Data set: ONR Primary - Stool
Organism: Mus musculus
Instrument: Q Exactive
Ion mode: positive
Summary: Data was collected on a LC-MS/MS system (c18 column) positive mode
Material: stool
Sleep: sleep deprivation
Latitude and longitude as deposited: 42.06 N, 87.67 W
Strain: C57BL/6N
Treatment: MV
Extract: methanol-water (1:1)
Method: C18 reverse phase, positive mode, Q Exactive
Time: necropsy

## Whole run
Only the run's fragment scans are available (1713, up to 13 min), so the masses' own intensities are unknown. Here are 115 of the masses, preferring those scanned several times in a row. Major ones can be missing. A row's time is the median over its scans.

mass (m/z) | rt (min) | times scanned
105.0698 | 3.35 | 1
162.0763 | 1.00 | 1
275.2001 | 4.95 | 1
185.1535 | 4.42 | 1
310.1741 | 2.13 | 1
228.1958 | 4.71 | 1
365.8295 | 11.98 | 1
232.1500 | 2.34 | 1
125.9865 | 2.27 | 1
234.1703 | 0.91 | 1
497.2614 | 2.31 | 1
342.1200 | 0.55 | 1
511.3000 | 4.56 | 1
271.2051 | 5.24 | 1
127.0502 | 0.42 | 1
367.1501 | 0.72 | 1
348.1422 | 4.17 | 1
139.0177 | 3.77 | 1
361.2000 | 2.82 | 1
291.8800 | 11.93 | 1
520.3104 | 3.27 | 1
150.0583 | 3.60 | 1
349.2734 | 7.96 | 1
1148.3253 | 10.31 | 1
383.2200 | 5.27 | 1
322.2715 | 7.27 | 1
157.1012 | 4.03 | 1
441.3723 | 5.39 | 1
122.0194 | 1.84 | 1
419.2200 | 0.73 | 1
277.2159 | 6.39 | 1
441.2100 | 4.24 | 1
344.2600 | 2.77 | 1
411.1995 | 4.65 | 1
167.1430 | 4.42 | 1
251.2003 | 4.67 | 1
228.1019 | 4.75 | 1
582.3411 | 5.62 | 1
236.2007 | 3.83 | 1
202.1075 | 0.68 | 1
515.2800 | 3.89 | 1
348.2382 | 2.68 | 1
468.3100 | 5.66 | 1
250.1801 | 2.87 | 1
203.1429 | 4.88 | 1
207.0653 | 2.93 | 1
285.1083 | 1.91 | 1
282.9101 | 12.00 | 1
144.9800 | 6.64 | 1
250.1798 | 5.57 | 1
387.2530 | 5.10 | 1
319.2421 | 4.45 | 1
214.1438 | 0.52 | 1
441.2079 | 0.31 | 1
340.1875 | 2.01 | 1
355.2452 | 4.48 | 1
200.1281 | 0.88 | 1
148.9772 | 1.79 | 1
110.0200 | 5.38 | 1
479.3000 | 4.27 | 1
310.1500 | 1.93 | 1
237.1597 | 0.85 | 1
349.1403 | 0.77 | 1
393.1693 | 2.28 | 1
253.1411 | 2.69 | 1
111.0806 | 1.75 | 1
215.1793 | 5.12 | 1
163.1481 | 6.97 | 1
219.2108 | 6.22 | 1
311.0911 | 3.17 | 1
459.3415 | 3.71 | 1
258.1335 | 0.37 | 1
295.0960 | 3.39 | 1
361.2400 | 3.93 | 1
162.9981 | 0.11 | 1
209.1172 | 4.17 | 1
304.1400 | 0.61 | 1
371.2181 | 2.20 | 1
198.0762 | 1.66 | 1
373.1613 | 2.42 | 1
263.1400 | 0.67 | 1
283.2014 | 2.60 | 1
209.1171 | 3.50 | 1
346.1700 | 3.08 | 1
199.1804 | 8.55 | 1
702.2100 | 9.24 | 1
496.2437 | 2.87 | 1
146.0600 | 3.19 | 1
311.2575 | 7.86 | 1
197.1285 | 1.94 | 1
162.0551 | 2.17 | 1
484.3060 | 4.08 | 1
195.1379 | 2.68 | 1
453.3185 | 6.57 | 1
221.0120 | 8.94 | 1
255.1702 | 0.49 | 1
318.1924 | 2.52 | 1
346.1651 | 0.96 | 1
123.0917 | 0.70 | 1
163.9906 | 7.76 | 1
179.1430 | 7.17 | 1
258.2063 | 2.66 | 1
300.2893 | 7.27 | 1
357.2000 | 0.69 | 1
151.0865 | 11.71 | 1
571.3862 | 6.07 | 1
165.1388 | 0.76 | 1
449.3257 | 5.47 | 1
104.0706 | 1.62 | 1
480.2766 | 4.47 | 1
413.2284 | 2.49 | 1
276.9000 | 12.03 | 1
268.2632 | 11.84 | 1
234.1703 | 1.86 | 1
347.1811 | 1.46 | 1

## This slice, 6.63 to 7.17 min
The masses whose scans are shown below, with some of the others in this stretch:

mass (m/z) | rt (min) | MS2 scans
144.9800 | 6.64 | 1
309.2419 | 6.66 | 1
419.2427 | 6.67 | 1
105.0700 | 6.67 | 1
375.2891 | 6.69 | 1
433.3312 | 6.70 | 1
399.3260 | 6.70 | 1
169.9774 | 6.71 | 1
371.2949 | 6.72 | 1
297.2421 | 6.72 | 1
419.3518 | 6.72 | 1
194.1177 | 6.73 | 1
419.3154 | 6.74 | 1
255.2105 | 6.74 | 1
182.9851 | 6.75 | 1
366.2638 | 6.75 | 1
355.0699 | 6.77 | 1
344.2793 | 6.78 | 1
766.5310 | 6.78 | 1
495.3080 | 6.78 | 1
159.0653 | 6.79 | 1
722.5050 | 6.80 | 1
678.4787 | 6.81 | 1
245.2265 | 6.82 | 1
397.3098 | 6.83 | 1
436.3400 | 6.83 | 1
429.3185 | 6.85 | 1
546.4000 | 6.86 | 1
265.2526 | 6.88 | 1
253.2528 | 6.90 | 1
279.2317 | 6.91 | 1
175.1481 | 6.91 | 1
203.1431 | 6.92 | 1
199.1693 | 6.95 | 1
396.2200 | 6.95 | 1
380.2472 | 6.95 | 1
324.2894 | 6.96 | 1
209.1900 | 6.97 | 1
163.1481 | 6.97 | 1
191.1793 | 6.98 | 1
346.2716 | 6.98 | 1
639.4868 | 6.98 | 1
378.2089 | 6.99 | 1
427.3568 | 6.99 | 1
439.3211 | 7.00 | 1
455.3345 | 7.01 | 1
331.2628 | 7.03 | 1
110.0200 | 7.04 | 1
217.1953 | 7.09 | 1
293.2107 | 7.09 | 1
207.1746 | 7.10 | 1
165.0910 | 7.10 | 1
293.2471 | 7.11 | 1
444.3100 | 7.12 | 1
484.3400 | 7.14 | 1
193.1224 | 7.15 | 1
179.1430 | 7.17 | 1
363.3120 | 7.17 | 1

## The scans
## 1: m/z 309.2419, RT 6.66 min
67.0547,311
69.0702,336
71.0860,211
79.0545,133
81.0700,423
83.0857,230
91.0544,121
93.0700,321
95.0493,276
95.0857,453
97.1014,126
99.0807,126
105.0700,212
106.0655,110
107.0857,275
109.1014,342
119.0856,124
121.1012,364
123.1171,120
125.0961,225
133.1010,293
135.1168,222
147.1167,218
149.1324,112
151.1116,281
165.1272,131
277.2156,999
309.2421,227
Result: Losses from the precursor: CH4O to 277.2156. Assigned product ions: 277.2156 C18H29O2+, 95.0857 C7H11+. A weak lead: FA 18:3;O methyl ester, C19H32O3, [M+H]+.

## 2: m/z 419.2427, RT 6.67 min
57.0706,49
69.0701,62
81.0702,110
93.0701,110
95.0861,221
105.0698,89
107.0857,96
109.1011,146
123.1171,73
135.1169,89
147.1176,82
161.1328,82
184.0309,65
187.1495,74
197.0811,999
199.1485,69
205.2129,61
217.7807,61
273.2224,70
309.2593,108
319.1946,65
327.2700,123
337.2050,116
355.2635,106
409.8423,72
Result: Ion C24H35O6+, likely [M+H]+ of C24H34O6; structure open.

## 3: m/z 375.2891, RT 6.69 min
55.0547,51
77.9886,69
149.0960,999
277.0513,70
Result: Peaks explained: 149.0960 C10H13O+, 55.0547 C4H7+. Ion C24H39O3+, likely [M+H]+ of C24H38O3; structure open.
Ranked candidates for C24H38O3 [M+H]+: 0.33 CCC=CCC=CCC=CCC=CCC=CCCCCOC(CC)C(=O)O | 0.06 CCCCCC(O)CCC1C(O)CC2Cc3c(cccc3OCCC)CC21 | 0.04 CC(C)=CCCC(C)CCOCC(=O)c1cc(C(C)C)c(O)c(C(C)C)c1 | 0.57 not listed

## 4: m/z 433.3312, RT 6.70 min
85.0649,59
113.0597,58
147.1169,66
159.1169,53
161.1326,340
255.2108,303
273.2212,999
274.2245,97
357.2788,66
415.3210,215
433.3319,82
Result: Losses from the precursor: H2O to 415.3210. [M+H]+ of C27H44O4; a weak lead is Barbourgenin, CC1C2C(CC3C4CCC5CC(O)CCC5(C)C4CCC32C)OC12CCC(CO)CO2 or something close to it.

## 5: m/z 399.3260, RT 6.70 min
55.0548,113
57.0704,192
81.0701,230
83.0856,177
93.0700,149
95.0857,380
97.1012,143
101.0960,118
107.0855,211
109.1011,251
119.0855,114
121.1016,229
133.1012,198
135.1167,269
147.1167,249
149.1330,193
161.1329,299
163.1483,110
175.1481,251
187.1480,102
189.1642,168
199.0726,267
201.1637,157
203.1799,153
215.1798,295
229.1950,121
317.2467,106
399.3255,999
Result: Level 3: related to the [M+H-2H2O]+ ion of ChenoDeoxyCholic acid, CC(CCC(=O)O)C1CCC2C3C(O)CC4CC(O)CCC4(C)C3CCC12C, with +C3H6 (+42.0470 Da). (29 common, 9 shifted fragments) That gives C27H43O2+. The formula is firmer than the structure.

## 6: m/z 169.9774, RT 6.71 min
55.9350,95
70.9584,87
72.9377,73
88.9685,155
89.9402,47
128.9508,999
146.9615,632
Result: Likely inorganic or metal-containing ion.

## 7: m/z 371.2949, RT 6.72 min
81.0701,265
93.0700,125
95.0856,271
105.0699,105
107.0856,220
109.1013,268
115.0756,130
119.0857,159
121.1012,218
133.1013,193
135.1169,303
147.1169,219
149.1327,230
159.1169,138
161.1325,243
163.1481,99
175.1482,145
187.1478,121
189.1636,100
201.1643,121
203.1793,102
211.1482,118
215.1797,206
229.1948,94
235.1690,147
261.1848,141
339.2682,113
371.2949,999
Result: Losses from the precursor: CH4O to 339.2682. [M+H-2H2O]+ of C25H42O4; probably Methyl Deoxycholate, COC(=O)CCC(C)C1CCC2C3CCC4CC(O)CCC4(C)C3CC(O)C12C or a near isomer.
Ranked candidates: 0.30 Methyl Deoxycholate, COC(=O)CCC(C)C1CCC2C3CCC4CC(O)CCC4(C)C3CC(O)C12C as [M+H-2H2O]+ | 0.06 COC(=O)CCC(C)C1CCC2C3C(O)CC4CC(O)CCC4(C)C3CCC12C as [M+H-2H2O]+ | 0.05 COC(=O)CCC(C)C1CCC2C3CCC4C=CCCC4(C)C3CC(O)C12C as [M+H-H2O]+ | 0.05 COC(=O)CCC(C)C1CCC2C3CCC4CC(O)CCC4(C)C3C(O)CC12C as [M+H-2H2O]+ | 0.03 CC(CCC(=O)O)C1(C)CCC2C3C(O)CC4CC(O)CCC4(C)C3CCC21C as [M+H-2H2O]+ | 0.51 not listed

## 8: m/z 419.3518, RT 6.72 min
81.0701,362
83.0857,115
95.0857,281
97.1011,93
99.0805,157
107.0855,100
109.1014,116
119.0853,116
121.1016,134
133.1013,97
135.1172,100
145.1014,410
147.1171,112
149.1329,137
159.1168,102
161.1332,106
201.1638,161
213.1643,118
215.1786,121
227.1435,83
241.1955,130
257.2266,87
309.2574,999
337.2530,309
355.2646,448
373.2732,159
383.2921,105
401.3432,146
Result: The ion is C27H47O3+. Likely class: Steroids and steroid derivatives.
Ranked candidates for C27H46O3 [M+H]+: 0.25 7alpha,25-dihydroxycholesterol, CC(CCCC(C)(C)O)C1CCC2C3C(O)C=C4CC(O)CCC4(C)C3CCC12C | 0.14 24,26-dihydroxycholesterol, CC(CO)C(O)CCC(C)C1CCC2C3CC=C4CC(O)CCC4(C)C3CCC12C | 0.10 cholest-5-ene-3beta,7alpha,26-triol, CC(CO)CCCC(C)C1CCC2C3C(O)C=C4CC(O)CCC4(C)C3CCC12C | 0.08 24S,25-dihydroxycholesterol, CC(CCC(O)C(C)(C)O)C1CCC2C3CC=C4CC(O)CCC4(C)C3CCC12C | 0.04 CC(C)C(O)CCC(C)C1CCC2C3CC=C4CC(O)CC(O)C4(C)C3CCC12C | 0.39 not listed

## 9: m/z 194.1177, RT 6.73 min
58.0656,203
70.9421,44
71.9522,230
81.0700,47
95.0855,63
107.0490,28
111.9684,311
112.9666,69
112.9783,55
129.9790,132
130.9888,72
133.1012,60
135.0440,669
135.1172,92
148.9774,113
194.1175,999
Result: Losses from the precursor: C3H9N to 135.0440. Peaks explained: 135.1172 C10H15+, 135.0440 C8H7O2+, 58.0656 C3H8N+. [M]+ of C11H16NO2; best candidate, uncertain: (4-carboxyphenyl)methyl-trimethylazanium, C[N+](C)(C)Cc1ccc(C(=O)O)cc1.
Ranked candidates for C11H16NO2 [M]+: 0.51 (4-carboxyphenyl)methyl-trimethylazanium, C[N+](C)(C)Cc1ccc(C(=O)O)cc1 | 0.49 not listed

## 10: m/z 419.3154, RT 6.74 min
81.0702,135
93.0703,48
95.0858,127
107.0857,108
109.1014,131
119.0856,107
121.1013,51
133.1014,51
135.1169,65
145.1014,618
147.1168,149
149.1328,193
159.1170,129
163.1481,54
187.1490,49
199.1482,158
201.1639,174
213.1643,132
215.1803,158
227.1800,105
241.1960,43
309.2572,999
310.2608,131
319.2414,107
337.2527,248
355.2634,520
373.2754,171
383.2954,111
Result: Ion C26H43O4+, likely [M+H]+ of C26H42O4; structure open.
Ranked candidates for C26H42O4 [M+H]+: 0.12 CCOC(=O)CCC(C)C1CCC2C3CCC4CC(O)CCC4(C)C3CC(=O)C12C (in silico) | 0.04 COC(=O)CCC(C)C1CCC2C3CCC4CC(OC)CCC4(C)C3CC(=O)C12C | 0.84 not listed

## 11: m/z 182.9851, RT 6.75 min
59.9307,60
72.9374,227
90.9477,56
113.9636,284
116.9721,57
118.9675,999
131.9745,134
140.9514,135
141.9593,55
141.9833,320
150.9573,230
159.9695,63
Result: Likely inorganic or metal-containing ion.

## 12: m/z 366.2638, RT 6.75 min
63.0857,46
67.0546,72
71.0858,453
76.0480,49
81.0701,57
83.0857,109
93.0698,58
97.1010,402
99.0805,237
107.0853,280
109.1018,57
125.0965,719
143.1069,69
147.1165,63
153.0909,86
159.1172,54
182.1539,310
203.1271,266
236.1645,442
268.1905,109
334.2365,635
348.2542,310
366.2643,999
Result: Peaks explained: 334.2365 C20H32NO3+, 125.0965 C8H13O+, 71.0858 C5H11+. The ion is C21H36NO4+.

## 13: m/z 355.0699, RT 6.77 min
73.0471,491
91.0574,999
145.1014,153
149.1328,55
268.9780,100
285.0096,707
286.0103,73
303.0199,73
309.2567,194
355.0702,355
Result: Likely siloxane background ion.

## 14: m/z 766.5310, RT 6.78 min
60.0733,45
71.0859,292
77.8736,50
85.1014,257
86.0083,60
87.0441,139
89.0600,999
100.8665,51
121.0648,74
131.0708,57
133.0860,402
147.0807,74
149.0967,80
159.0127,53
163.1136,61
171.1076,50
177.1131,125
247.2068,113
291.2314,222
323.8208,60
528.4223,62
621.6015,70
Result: Fragment formulas: 133.0860 C6H13O3+, 89.0600 C4H9O2+, 85.1014 C6H13+, 71.0859 C5H11+. [M+NH4]+ of C39H72O13; a weak lead is CCCCCCCCCc1ccc(OCCOCCOCCOCCOCCOCCOCCOCCOCCOCCOCCOCCO)cc1 or something close to it.
Ranked candidates for C39H72O13 [M+NH4]+: 0.34 CCCCCCCCCc1ccc(OCCOCCOCCOCCOCCOCCOCCOCCOCCOCCOCCOCCO)cc1 | 0.10 CCCCCCC(C)(C)c1ccc(OCCOCCOCCOCCOCCOCCOCCOCCOCCOCCOCCOCCO)cc1 | 0.06 CCC(C)CCC(CC)c1ccc(OCCOCCOCCOCCOCCOCCOCCOCCOCCOCCOCCOCCO)cc1 | 0.03 CCCCC(CCCC)c1ccc(OCCOCCOCCOCCOCCOCCOCCOCCOCCOCCOCCOCCO)cc1 | 0.47 not listed

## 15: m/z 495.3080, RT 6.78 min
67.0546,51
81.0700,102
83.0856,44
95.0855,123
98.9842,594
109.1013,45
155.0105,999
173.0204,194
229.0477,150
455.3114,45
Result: Ion C24H48O8P+, likely [M+H]+ of C24H47O8P; structure open. Likely class: Glycerophospholipids.

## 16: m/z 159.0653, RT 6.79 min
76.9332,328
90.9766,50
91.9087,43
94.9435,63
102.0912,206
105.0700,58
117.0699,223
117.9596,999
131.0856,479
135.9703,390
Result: Likely inorganic or metal-containing ion. A better scan would help confirm this.

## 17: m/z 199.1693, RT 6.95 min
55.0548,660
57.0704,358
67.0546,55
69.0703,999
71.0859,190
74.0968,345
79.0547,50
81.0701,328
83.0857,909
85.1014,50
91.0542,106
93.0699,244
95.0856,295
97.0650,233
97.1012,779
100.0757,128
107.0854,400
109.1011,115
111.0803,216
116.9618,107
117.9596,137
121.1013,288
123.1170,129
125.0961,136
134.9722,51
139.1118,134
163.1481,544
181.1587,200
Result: Fragments: 97.1012 C7H13+, 83.0857 C6H11+, 69.0703 C5H9+, 55.0548 C4H7+. The ion is C12H23O2+.

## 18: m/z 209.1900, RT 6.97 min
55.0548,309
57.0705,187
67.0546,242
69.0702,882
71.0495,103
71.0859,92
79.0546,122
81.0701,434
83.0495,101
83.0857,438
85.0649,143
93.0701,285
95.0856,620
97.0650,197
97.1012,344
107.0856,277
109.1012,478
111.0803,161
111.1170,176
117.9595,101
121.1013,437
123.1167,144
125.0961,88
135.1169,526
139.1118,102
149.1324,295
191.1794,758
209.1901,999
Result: Assigned product ions: 191.1794 C14H23+, 69.0702 C5H9+. The ion is C14H25O+. Likely class: Fatty Acyls.

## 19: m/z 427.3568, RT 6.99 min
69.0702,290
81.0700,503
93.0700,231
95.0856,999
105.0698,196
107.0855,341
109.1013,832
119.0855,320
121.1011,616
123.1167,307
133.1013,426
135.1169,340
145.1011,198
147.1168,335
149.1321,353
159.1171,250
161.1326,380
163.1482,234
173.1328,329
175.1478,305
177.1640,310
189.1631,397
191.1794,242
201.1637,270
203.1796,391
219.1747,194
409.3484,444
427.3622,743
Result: Level 3: related to the [M+H-H2O]+ ion of 24(S)-hydroxycholesterol, CC(C)C(O)CCC(C)C1CCC2C3CC=C4CC(O)CCC4(C)C3CCC12C, with +C2H2O (+42.0106 Da). 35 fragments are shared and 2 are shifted. Ion formula C29H47O2+. The formula is firmer than the structure.

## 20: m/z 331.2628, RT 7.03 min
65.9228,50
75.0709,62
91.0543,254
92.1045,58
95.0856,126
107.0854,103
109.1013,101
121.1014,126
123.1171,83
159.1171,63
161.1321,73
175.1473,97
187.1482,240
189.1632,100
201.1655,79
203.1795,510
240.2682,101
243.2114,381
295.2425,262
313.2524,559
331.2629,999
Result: The ion is C22H35O2+.

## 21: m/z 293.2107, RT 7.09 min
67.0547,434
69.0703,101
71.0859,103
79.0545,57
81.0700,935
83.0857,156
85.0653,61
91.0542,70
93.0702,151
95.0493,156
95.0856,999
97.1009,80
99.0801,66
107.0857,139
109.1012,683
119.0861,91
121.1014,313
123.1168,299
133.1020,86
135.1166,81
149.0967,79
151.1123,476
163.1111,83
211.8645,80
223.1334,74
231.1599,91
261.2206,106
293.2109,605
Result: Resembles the [M+H-H2O]+ spectrum of FA 18:2;O (m/z 279.2319); the precursor differs by +O -H2. (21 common, 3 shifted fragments) That gives C18H29O3+. Probably CH2 oxidized to a carbonyl; the site is not known. The scaffold is a hypothesis.

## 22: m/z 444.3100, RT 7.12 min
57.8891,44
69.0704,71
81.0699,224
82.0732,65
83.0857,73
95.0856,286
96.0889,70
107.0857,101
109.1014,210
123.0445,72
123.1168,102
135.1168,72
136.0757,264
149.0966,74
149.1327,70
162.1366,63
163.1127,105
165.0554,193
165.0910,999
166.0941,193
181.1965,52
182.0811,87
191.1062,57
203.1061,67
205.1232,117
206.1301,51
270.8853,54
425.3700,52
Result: [M+H]+ of C27H41NO4. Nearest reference: FA 18:2 amide of tyrosine; the fit is partial. Class: N-acyl amide.

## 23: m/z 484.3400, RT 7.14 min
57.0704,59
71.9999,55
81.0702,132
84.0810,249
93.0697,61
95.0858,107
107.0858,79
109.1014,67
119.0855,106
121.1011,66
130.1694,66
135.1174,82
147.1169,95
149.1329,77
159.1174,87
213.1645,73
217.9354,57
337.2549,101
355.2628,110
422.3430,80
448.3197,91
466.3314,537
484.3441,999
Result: The ion is C30H46NO4+.

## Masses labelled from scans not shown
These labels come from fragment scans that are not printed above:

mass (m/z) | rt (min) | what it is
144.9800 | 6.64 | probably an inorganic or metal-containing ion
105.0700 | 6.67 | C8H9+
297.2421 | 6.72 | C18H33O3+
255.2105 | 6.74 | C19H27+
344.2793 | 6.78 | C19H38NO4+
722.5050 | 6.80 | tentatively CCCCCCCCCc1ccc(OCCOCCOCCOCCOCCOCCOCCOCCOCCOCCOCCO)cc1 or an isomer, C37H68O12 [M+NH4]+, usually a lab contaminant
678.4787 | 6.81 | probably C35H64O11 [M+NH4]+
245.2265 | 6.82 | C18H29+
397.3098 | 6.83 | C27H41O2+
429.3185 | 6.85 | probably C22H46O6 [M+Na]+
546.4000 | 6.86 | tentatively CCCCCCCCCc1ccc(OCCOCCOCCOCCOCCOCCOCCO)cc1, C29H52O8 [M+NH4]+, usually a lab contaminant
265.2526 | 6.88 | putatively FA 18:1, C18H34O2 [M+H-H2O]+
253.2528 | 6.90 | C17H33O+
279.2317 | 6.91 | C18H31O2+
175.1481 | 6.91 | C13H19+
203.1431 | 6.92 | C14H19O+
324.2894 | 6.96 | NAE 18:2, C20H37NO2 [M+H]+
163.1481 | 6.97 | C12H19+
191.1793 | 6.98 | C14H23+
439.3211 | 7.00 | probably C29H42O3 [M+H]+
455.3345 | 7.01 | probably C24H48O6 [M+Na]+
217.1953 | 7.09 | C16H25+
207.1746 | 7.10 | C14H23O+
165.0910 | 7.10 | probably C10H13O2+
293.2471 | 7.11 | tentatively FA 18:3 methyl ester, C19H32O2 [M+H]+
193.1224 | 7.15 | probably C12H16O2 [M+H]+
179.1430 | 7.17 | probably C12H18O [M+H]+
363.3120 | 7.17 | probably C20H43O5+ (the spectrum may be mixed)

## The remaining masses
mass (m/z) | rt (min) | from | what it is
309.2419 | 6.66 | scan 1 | tentatively FA 18:3;O methyl ester, C19H32O3 [M+H]+
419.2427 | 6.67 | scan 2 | probably C24H34O6 [M+H]+
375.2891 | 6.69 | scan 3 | probably C24H38O3 [M+H]+
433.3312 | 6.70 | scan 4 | tentatively Barbourgenin or an isomer, C27H44O4 [M+H]+
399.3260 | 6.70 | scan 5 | C27H43O2+
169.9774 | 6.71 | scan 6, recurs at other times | probably an inorganic or metal-containing ion (perhaps background, or a peak's tail)
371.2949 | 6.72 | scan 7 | likely Methyl Deoxycholate or an isomer, C25H42O4 [M+H-2H2O]+
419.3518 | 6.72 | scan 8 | C27H47O3+
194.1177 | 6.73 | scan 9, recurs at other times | tentatively (4-carboxyphenyl)methyl-trimethylazanium, C11H16NO2 [M]+, usually a lab contaminant (perhaps background, or a peak's tail)
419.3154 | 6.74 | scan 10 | probably C26H42O4 [M+H]+
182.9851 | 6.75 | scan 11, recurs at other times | probably an inorganic or metal-containing ion (perhaps background, or a peak's tail)
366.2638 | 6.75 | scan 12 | C21H36NO4+
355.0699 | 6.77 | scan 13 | probably a siloxane background ion
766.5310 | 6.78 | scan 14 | tentatively CCCCCCCCCc1ccc(OCCOCCOCCOCCOCCOCCOCCOCCOCCOCCOCCOCCO)cc1 or an isomer, C39H72O13 [M+NH4]+, usually a lab contaminant
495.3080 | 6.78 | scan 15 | probably C24H47O8P [M+H]+
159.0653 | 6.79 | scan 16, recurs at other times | probably an inorganic or metal-containing ion (perhaps background, or a peak's tail)
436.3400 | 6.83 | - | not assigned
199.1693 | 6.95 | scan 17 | C12H23O2+
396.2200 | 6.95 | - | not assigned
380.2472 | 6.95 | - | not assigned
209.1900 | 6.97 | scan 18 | C14H25O+
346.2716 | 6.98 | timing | probably [M+Na]+ of the molecule that gives 324.2894 (NAE 18:2)
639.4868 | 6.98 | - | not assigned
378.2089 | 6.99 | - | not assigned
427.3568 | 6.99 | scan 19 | C29H47O2+
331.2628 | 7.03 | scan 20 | C22H35O2+
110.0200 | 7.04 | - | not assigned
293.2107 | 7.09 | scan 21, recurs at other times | C18H29O3+ (perhaps background, or a peak's tail)
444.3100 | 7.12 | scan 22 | tentatively FA 18:2 amide of tyrosine or an isomer, C27H41NO4 [M+H]+
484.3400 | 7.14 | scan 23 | C30H46NO4+

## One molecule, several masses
- At 6.96 min, 2 masses probably come from one molecule, NAE 18:2 (C20H37NO2): 324.2894 [M+H]+ and 346.2716 [M+Na]+.